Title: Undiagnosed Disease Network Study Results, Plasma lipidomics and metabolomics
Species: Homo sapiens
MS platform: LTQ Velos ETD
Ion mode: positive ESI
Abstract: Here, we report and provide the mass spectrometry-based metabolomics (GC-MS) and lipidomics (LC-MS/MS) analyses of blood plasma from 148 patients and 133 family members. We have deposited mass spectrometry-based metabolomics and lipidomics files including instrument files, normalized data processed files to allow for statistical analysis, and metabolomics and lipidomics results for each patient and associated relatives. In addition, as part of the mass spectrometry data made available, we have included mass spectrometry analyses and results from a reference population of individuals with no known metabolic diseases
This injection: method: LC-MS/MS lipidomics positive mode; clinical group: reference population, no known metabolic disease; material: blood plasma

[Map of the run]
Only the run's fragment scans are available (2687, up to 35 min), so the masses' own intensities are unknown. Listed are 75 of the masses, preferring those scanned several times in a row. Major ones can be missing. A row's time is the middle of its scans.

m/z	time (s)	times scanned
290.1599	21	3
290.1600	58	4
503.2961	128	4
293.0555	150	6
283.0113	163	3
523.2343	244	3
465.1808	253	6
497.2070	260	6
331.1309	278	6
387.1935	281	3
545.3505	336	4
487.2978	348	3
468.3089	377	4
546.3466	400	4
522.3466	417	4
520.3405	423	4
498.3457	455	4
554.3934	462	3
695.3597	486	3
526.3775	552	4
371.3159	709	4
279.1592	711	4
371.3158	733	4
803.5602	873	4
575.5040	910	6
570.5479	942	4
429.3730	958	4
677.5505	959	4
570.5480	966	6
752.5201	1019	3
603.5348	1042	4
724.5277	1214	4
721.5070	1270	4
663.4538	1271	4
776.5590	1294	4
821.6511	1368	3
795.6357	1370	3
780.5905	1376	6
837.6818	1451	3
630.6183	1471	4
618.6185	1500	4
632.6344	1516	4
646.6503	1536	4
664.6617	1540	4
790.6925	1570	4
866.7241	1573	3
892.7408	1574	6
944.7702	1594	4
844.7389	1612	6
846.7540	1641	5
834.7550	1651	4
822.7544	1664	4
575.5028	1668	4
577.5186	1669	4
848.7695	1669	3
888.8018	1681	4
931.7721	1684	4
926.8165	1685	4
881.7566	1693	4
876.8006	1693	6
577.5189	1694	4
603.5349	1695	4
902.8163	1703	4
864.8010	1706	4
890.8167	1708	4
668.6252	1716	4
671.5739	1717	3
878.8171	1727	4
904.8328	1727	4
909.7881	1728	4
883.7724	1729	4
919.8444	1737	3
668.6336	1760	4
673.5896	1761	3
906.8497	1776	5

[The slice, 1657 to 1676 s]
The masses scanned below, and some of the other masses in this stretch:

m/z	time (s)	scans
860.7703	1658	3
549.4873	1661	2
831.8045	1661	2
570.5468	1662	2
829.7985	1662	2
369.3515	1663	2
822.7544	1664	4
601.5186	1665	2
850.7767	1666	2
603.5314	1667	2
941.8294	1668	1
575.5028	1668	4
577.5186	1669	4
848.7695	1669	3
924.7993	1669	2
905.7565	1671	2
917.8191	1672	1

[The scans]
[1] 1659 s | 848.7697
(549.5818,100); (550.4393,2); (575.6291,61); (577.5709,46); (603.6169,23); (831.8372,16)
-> Best ion formula, uncertain: C53H102NO6+.

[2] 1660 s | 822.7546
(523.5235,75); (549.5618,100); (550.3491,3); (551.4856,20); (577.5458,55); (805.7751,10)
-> The ion is C51H100NO6+. Likely class: Glycerolipids. This scan alone may not settle the call.
Peak assignments: 549.5618: C37H73O2+

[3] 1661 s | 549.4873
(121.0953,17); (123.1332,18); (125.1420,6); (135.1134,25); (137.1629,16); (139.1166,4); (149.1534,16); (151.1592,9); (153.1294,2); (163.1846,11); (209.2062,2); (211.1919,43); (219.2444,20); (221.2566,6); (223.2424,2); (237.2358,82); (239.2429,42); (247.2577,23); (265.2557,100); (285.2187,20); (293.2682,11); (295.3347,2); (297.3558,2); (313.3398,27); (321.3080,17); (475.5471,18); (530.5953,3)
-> The ion is C35H65O4+. This scan alone may not settle the call.

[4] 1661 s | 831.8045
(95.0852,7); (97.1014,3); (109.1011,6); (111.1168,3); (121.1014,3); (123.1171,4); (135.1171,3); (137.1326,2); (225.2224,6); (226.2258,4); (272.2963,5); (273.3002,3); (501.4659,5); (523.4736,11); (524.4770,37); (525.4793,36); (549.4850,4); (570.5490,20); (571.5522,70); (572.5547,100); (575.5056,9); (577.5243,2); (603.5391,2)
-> Small ions: 109.1011 C8H13+, 95.0852 C7H11+. No formula scored well. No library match.

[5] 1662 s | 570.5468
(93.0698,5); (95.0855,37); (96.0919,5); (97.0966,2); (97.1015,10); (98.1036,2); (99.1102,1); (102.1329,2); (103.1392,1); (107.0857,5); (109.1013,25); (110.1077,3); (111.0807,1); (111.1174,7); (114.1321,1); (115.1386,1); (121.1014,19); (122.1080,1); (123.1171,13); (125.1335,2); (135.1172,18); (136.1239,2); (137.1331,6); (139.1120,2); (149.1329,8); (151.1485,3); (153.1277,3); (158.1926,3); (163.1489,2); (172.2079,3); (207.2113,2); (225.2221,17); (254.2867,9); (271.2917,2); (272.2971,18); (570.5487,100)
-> Tentative formulas, best first: C35H72NO4+ 0.66. Assuming C35H72NO4+: assigned product ions: 225.2221 C15H29O+, 207.2113 C15H27+, 163.1489 C12H19+, 153.1277 C10H17O+, 151.1485 C11H19+, 149.1329 C11H17+, 139.1120 C9H15O+, 137.1331 C10H17+, 135.1172 C10H15+, 125.1335 C9H17+, 123.1171 C9H15+, 121.1014 C9H13+, 111.1174 C8H15+, 109.1013 C8H13+, 107.0857 C8H11+, 97.1015 C7H13+, 95.0855 C7H11+, 93.0698 C7H9+. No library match.

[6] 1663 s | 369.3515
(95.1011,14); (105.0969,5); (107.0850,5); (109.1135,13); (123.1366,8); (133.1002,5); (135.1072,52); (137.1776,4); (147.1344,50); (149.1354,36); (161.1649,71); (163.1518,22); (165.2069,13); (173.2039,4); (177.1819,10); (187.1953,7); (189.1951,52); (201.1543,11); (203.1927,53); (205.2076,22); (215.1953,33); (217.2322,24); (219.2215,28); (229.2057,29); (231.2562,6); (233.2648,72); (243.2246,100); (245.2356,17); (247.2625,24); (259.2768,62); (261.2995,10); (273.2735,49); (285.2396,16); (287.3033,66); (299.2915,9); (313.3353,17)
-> The ion is C27H45+. This scan alone may not settle the call. Some main peaks are unassigned, so the spectrum may be mixed.

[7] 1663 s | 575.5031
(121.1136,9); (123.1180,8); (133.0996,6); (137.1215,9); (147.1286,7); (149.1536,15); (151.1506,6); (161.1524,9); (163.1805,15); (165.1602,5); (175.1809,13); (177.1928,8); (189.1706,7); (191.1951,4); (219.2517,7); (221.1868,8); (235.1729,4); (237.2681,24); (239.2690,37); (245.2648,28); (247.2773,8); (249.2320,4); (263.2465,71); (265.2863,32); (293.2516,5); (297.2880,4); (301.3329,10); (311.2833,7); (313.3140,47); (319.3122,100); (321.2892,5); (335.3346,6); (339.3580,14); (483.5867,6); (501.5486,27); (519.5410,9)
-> Best ion formula, uncertain: C37H67O4+. This scan alone may not settle the call. Some main peaks are unassigned, so the spectrum may be mixed.

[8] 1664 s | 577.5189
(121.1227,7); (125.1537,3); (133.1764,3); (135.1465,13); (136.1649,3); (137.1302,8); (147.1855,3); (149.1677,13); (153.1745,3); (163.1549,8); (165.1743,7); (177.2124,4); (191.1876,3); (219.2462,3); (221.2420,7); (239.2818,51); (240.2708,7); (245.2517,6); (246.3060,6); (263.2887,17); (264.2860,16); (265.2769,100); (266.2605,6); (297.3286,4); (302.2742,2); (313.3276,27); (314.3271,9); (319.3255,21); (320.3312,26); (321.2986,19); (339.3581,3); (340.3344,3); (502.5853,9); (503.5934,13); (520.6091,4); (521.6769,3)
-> The ion is C37H69O4+. This scan alone may not settle the call.

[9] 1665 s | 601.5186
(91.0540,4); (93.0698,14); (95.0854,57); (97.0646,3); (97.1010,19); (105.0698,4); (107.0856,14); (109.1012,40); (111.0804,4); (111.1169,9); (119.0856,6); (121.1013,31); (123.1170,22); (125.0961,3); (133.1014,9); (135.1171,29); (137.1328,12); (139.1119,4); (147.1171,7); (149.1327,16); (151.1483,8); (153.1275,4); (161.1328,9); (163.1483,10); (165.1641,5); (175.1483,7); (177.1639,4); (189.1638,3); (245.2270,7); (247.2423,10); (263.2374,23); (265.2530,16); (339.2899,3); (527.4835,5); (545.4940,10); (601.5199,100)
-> Likely formula C39H70O5 ([M+H-H2O]+, ion C39H69O4+).
Peak assignments: 91.0540: C7H7+ | 93.0698: C7H9+ | 95.0854: C7H11+ | 97.0646: C6H9O+ | 97.1010: C7H13+ | 105.0698: C8H9+ | 107.0856: C8H11+ | 109.1012: C8H13+ | 111.0804: C7H11O+ | 111.1169: C8H15+ | 119.0856: C9H11+ | 121.1013: C9H13+ | 123.1170: C9H15+ | 125.0961: C8H13O+ | 133.1014: C10H13+ | 135.1171: C10H15+ | 137.1328: C10H17+ | 139.1119: C9H15O+ | 147.1171: C11H15+ | 149.1327: C11H17+ | 151.1483: C11H19+ | 153.1275: C10H17O+ | 161.1328: C12H17+ | 163.1483: C12H19+ | 165.1641: C12H21+ | 175.1483: C13H19+ | 177.1639: C13H21+ | 189.1638: C14H21+ | 245.2270: C18H29+ | 247.2423: C18H31+ | 263.2374: C18H31O+ | 265.2530: C18H33O+ | 339.2899: C21H39O3+ | 527.4835: C36H63O2+ | 545.4940: C36H65O3+ | 601.5199: C39H69O4+ precursor

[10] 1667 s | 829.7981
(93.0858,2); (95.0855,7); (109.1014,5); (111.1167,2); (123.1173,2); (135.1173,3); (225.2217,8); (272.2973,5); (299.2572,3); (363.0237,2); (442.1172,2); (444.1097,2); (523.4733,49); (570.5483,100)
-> Small ions: 109.1014 C8H13+, 95.0855 C7H11+. No formula scored well. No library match.

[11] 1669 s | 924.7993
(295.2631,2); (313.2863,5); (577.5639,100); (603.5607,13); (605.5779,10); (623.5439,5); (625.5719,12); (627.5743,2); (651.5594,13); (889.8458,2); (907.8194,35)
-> The ion is C59H106NO6+. This scan alone may not settle the call.

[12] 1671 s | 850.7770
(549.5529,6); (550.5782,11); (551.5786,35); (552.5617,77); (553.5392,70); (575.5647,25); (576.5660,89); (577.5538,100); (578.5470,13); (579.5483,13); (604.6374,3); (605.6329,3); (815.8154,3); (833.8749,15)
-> Best ion formula, uncertain: C53H102NO6+. Likely class: Glycerolipids. What was isolated is the M+2 isotope of that ion.

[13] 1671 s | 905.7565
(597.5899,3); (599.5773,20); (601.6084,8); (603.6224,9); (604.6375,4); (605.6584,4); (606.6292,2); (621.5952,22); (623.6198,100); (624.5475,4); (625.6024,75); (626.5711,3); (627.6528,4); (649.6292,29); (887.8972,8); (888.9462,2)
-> Best ion formula, uncertain: C59H101O6+. This scan alone may not settle the call.

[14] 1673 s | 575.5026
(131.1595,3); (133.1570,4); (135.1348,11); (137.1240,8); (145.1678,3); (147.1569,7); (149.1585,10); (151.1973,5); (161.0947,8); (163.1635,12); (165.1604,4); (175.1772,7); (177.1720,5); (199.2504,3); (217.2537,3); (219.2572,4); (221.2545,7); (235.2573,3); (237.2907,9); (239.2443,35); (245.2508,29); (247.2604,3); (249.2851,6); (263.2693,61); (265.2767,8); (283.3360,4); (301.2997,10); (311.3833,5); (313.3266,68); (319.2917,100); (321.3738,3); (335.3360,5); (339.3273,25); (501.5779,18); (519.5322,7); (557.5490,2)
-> The ion is C37H67O4+. This scan alone may not settle the call. Some main peaks are unassigned, so the spectrum may be mixed.

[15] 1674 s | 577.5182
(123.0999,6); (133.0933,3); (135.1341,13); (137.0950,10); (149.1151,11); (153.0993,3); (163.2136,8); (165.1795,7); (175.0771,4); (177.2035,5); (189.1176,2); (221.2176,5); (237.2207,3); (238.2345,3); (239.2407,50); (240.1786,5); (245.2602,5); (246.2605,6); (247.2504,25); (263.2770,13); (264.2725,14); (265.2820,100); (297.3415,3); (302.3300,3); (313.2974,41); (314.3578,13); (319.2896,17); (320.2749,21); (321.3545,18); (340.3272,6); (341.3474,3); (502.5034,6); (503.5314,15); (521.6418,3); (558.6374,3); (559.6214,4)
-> Best ion formula, uncertain: C37H69O4+. This scan alone may not settle the call.

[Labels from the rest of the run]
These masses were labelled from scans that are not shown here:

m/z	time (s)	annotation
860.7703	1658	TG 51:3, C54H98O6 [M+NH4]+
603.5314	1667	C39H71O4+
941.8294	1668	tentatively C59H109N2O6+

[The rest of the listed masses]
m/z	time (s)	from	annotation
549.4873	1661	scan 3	probably C35H65O4+
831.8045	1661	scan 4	unknown
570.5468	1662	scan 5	unknown
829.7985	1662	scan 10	unknown
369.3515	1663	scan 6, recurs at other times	probably C27H45+ (the spectrum may be mixed) (perhaps background, or a peak's tail)
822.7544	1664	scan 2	probably C51H100NO6+
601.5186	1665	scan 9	probably C39H70O5 [M+H-H2O]+
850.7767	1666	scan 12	perhaps an isotope peak of C53H102NO6+
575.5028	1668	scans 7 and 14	tentatively C37H67O4+ (the spectrum may be mixed)
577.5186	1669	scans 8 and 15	probably C37H69O4+
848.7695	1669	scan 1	tentatively C53H102NO6+
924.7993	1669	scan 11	probably C59H106NO6+
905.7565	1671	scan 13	tentatively C59H101O6+
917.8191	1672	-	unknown